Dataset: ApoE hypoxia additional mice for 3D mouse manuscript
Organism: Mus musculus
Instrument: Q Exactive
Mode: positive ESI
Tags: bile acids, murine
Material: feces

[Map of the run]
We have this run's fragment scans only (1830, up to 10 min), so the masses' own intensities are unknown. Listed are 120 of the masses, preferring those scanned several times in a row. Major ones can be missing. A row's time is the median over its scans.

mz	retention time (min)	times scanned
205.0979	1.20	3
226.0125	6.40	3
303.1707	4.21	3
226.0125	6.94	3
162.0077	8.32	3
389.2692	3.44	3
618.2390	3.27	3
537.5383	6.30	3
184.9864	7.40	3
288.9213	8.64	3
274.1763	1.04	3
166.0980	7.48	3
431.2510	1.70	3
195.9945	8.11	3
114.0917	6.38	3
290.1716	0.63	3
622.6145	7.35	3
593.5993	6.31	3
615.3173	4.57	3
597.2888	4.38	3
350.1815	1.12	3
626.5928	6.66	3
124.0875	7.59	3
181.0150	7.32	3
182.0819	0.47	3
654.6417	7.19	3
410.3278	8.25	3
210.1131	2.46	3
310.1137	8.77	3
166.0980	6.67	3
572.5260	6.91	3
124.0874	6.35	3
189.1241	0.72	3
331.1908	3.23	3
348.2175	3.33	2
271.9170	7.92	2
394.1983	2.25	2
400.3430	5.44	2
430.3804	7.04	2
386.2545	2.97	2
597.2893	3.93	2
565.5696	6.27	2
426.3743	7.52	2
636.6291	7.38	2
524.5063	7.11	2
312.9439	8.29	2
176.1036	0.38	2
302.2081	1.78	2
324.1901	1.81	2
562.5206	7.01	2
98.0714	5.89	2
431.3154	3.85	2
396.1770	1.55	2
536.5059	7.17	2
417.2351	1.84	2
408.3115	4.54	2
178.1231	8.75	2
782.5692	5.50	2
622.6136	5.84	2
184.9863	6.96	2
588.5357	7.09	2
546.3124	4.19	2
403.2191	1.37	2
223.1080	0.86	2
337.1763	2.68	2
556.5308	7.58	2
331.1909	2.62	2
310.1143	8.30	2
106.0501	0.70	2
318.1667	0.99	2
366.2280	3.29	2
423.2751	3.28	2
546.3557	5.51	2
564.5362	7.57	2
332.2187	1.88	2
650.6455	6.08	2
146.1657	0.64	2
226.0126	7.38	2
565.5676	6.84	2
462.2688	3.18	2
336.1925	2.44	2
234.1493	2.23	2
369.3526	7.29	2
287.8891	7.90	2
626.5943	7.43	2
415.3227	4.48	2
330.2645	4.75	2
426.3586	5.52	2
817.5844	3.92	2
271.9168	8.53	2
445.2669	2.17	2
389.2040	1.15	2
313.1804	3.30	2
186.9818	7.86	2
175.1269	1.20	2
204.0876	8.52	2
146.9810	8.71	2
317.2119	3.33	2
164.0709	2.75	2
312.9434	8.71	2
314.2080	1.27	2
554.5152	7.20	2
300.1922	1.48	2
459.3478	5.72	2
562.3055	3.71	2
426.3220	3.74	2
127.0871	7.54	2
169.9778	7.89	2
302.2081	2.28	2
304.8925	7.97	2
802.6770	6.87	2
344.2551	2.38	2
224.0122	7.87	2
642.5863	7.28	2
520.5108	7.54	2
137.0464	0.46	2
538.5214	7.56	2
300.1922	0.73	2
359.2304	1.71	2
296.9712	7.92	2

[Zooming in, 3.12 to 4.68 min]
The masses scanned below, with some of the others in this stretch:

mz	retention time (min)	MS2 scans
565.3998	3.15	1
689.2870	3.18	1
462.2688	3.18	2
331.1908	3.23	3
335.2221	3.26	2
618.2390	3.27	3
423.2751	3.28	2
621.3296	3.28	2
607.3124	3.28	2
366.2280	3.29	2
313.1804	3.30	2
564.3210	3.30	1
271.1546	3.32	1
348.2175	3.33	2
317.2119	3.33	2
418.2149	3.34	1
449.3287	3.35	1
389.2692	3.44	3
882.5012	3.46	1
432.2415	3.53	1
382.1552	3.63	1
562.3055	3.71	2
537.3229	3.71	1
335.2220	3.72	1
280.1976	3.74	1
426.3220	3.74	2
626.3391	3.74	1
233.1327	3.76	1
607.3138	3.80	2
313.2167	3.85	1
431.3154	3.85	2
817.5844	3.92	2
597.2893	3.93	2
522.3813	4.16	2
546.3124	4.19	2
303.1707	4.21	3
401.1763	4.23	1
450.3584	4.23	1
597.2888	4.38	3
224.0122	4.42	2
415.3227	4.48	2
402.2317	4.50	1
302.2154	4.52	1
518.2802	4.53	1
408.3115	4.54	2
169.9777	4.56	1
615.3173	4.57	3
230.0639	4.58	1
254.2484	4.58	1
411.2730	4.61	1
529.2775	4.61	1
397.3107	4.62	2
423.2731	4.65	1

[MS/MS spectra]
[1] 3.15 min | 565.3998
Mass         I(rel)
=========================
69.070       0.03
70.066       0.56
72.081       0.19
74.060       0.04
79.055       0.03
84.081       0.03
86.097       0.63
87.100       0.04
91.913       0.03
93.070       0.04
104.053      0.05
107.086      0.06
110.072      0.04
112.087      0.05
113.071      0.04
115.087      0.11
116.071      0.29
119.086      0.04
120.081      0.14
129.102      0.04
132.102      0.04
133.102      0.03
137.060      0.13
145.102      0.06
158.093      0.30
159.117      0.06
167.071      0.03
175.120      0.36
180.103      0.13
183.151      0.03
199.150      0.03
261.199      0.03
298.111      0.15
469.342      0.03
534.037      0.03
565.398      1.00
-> [M+H]+ of C30H52N4O6; a weak lead is Arg-CA, CC(CCC(=O)NC(CCCNC(=N)N)C(=O)O)C1CCC2C3C(O)CC4CC(O)CCC4(C)C3CC(O)C12C or something close to it.

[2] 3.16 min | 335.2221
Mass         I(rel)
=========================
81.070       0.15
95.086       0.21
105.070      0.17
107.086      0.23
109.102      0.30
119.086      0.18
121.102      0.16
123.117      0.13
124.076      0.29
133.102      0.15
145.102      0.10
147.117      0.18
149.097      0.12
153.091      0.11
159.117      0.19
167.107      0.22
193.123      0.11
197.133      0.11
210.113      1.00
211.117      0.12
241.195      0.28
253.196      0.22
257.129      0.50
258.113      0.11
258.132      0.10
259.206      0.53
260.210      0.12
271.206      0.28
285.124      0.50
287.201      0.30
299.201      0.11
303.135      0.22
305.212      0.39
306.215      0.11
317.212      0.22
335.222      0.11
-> Likely formula C20H30O4 ([M+H]+, ion C20H31O4+).

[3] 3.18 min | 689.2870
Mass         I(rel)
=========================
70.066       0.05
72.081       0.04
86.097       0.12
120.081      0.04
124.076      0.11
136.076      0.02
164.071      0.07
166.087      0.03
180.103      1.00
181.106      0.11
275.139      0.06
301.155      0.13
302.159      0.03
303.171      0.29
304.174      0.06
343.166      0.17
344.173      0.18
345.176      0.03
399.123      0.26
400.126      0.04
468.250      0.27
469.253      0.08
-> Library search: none. Formula: undetermined. By mass alone: 124.076 C7H10NO+, 86.097 C5H12N+, 70.066 C4H8N+.

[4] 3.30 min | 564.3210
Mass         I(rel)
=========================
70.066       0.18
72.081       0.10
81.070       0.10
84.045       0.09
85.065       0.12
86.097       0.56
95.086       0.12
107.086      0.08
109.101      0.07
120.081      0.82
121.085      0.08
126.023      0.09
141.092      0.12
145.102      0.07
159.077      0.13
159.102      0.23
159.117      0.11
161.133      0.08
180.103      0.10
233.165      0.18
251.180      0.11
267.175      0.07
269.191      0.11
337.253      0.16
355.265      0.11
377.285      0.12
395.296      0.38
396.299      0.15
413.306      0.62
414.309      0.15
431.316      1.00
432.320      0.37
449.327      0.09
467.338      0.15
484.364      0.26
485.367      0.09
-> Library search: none. Formula: undetermined. Losses from the precursor: SO3 to 484.364. By mass alone: 159.102 C8H15O3+, 159.077 C6H11N2O3+, 120.081 C8H10N+, 86.097 C5H12N+, 70.066 C4H8N+.

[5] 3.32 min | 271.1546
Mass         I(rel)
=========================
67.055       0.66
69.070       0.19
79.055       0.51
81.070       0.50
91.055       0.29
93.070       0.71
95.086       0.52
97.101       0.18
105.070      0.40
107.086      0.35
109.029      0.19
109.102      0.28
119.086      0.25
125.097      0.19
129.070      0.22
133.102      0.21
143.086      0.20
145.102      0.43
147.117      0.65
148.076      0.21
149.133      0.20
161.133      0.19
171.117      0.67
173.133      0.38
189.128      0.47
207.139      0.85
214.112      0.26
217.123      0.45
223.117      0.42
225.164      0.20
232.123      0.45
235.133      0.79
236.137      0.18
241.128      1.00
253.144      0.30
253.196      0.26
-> Likely formula C14H22O5 ([M+H]+, ion C14H23O5+).

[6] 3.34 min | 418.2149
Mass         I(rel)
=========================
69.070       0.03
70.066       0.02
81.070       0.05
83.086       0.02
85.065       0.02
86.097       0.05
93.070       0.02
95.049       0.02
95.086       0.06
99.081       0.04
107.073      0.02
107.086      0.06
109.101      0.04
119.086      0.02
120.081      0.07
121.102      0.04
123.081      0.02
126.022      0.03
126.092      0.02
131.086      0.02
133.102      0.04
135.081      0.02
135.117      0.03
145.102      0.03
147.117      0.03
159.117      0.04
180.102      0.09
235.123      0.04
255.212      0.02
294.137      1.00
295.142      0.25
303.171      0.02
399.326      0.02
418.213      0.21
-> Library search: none. Formula: undetermined. By mass alone: 120.081 C8H10N+, 107.086 C8H11+, 95.086 C7H11+, 86.097 C5H12N+, 81.070 C6H9+.

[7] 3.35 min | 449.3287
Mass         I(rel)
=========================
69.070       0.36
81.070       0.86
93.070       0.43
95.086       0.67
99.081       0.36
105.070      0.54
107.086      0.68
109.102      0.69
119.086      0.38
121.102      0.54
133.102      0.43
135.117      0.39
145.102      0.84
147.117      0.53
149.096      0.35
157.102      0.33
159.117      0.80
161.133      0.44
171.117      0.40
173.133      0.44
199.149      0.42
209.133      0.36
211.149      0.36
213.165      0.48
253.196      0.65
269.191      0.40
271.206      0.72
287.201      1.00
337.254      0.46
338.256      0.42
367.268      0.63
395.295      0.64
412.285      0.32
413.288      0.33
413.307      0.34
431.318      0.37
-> Ion formula C27H45O5+; adduct and structure open. This scan alone may not settle the call.

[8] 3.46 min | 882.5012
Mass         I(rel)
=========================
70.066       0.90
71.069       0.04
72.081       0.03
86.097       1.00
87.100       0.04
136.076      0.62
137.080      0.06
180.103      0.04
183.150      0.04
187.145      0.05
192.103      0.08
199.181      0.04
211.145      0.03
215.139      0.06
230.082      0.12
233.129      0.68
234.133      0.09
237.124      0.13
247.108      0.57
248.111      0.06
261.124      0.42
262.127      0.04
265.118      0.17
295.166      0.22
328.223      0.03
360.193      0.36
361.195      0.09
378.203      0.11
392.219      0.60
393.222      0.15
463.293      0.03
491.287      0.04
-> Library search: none. Formula: undetermined. By mass alone: 136.076 C8H10NO+, 86.097 C5H12N+, 70.066 C4H8N+.

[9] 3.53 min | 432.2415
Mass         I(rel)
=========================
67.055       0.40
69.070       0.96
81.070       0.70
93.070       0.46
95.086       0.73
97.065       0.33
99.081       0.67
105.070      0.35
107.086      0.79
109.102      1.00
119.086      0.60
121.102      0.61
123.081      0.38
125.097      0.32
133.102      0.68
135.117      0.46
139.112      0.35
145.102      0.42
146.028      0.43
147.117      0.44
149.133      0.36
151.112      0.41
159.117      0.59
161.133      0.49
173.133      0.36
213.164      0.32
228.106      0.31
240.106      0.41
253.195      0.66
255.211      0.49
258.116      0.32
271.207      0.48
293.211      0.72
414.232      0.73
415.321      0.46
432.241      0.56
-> Best ion formula, uncertain: C21H38NO6S+.

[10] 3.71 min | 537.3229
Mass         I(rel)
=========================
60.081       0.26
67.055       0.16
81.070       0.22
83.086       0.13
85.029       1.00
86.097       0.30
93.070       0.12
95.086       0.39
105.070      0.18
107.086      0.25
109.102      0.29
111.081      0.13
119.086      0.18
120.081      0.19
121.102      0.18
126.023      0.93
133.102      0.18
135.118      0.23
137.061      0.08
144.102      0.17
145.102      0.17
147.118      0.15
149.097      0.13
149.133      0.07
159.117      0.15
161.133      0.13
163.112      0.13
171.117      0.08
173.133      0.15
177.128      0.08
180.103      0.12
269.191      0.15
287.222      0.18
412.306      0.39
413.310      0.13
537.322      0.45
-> Likely formula C25H48N2O8S ([M+H]+, ion C25H49N2O8S+).
Possible structures for C25H48N2O8S [M+H]+ (probability): C[N+](C)(C)CC(CC(=O)[O-])OC(=O)CCCCCCCCCCCCCCC(=O)NCCS(=O)(=O)O (in silico) 0.21; not listed 0.79

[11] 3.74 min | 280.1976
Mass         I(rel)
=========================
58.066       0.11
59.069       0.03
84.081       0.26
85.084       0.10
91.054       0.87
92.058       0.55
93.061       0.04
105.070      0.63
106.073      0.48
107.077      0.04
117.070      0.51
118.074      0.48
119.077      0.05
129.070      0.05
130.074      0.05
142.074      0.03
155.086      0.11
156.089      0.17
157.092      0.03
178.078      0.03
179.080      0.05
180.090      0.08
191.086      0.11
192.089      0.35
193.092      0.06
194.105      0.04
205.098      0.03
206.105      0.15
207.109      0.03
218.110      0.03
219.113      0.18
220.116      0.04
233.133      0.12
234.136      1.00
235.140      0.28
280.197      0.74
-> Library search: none. Formula: undetermined. By mass alone: 58.066 C3H8N+.

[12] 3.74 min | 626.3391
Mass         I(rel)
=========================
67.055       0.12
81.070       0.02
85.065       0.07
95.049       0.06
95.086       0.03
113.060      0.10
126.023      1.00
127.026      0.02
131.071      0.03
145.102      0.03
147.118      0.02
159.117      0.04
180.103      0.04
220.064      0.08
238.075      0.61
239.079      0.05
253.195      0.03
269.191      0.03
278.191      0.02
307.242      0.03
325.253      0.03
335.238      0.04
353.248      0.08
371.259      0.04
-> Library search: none. Formula: undetermined. By mass alone: 113.060 C6H9O2+, 95.049 C6H7O+, 85.065 C5H9O+, 67.055 C5H7+.

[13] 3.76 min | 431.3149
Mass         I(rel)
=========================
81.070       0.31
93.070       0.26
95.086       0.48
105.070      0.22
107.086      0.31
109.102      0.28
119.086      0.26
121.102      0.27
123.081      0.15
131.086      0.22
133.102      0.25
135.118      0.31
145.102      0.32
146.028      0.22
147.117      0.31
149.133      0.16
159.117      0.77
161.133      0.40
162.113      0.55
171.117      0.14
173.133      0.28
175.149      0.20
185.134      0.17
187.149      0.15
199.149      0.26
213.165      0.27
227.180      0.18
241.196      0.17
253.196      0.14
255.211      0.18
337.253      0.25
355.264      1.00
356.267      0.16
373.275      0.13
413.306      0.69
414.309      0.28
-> [M+H-2H2O]+ of C27H46O6; a weak lead is CC(CCC(=O)OCCCO)C1CCC2C3C(O)C(O)C4CC(O)CCC4(C)C3CCC12C or something close to it.
Possible structures for C27H46O6 [M+H-2H2O]+ (probability): CC(CCC(=O)OCCCO)C1CCC2C3C(O)C(O)C4CC(O)CCC4(C)C3CCC12C 0.13; not listed 0.87

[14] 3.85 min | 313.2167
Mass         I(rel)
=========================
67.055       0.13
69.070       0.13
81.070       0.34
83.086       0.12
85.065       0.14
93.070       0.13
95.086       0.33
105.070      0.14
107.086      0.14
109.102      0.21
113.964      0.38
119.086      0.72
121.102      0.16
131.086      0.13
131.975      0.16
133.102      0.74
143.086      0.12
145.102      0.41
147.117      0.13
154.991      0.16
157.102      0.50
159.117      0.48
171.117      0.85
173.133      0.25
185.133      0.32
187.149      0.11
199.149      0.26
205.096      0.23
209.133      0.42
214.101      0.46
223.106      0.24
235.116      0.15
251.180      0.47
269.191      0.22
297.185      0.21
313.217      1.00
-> Best ion formula, uncertain: C21H29O2+.

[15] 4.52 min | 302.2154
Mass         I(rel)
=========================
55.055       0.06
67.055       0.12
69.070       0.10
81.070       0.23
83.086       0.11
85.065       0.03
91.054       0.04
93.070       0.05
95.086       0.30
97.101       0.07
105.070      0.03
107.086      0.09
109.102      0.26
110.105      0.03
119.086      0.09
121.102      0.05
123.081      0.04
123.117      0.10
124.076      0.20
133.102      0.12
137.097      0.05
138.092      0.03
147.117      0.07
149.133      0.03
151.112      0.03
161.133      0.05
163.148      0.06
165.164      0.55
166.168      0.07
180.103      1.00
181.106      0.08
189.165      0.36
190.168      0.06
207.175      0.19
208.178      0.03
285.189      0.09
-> Best ion formula, uncertain: C16H32NO2S+. The call may need more than this one scan.
Possible structures for C16H31NO2S [M+H]+ (probability): 2-dodecyl-1,3-thiazolidine-4-carboxylic acid, CCCCCCCCCCCCC1NC(C(=O)O)CS1 0.20; not listed 0.80

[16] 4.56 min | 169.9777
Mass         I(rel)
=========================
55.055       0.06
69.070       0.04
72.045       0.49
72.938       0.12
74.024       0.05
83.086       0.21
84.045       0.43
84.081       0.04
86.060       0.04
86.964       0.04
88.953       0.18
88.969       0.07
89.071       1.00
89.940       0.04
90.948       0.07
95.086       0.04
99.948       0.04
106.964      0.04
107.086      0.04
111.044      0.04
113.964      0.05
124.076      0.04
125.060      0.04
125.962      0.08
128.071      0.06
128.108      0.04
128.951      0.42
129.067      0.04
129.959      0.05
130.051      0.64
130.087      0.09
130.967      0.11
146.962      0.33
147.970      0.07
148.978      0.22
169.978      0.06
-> Likely inorganic or metal-containing ion.

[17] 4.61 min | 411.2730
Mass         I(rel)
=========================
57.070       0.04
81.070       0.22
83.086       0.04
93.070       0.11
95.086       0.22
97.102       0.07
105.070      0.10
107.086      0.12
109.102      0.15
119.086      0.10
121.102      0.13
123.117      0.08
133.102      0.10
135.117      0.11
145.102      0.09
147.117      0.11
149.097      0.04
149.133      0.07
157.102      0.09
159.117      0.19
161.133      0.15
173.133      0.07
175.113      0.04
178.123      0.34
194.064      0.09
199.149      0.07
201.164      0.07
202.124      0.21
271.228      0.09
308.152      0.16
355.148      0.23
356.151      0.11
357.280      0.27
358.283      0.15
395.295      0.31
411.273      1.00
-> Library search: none. Formula: undetermined. By mass alone: 161.133 C12H17+, 159.117 C12H15+, 109.102 C8H13+, 95.086 C7H11+, 81.070 C6H9+.

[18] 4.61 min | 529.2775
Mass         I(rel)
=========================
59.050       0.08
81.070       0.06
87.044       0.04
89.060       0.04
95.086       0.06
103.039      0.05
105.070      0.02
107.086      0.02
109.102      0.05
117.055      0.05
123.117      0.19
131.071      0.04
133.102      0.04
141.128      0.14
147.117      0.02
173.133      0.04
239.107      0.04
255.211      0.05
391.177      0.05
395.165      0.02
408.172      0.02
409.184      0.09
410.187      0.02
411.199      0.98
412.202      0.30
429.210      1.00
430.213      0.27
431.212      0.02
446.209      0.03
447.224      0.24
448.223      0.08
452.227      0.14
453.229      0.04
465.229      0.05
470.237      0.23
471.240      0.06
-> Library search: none. Formula: undetermined. By mass alone: 141.128 C9H17O+, 123.117 C9H15+, 95.086 C7H11+, 81.070 C6H9+, 59.050 C3H7O+.

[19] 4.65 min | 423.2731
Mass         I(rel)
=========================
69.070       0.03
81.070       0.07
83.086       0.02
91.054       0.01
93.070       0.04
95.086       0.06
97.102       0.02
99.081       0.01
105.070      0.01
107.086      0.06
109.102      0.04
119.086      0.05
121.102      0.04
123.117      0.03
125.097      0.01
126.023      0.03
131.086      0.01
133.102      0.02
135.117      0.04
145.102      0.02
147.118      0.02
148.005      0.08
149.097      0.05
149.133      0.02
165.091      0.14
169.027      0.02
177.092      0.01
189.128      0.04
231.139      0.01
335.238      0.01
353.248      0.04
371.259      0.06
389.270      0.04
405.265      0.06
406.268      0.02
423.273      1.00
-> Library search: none. Formula: undetermined. By mass alone: 149.097 C10H13O+, 119.086 C9H11+, 107.086 C8H11+, 95.086 C7H11+, 81.070 C6H9+.

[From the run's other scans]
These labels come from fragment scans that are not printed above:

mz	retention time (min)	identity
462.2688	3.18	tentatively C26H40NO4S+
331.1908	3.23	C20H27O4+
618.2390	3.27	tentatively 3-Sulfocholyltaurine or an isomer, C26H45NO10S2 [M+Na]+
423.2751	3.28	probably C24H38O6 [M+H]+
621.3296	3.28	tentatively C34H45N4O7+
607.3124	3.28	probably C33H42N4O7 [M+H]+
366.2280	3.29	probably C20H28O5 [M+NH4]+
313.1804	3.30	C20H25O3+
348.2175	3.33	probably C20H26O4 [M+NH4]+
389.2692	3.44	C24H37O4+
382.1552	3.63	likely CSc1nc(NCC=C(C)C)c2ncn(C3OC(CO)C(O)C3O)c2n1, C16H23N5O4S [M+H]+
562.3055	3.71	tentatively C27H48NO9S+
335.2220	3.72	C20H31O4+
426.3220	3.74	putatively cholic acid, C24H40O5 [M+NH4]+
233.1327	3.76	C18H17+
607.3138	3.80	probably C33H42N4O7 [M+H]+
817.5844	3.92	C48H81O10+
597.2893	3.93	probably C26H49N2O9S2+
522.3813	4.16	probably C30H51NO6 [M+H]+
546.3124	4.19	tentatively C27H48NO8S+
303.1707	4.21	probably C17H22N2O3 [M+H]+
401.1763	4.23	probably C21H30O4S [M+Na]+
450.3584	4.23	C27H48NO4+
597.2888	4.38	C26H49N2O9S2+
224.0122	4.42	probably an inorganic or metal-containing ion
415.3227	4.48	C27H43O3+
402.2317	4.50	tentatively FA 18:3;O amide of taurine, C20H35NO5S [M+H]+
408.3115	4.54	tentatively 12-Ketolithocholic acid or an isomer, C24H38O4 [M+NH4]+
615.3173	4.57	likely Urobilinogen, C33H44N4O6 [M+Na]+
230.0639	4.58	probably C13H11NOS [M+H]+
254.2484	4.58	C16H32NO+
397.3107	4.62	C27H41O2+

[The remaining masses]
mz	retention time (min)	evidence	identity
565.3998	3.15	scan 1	tentatively Arg-CA or an isomer, C30H52N4O6 [M+H]+
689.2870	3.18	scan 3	unassigned
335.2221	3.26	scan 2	probably C20H30O4 [M+H]+
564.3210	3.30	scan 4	unassigned
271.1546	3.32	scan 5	probably C14H22O5 [M+H]+
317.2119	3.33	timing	probably [M+H-H2O]+ of the molecule that gives 335.2221 (C20H30O4)
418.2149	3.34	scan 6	unassigned
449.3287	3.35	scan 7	probably C27H45O5+
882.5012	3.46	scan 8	unassigned
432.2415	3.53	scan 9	tentatively C21H38NO6S+
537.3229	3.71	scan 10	probably C25H48N2O8S [M+H]+
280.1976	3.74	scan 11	unassigned
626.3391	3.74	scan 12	unassigned
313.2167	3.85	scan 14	tentatively C21H29O2+
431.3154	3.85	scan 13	tentatively CC(CCC(=O)OCCCO)C1CCC2C3C(O)C(O)C4CC(O)CCC4(C)C3CCC12C or an isomer, C27H46O6 [M+H-2H2O]+
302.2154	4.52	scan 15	tentatively C16H32NO2S+
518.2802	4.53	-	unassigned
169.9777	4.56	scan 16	probably an inorganic or metal-containing ion
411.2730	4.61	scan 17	unassigned
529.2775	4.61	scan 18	unassigned
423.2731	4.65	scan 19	unassigned

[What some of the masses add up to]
- At 3.26 min, 2 masses probably come from one molecule, C20H30O4: 335.2221 [M+H]+ and 317.2119 [M+H-H2O]+.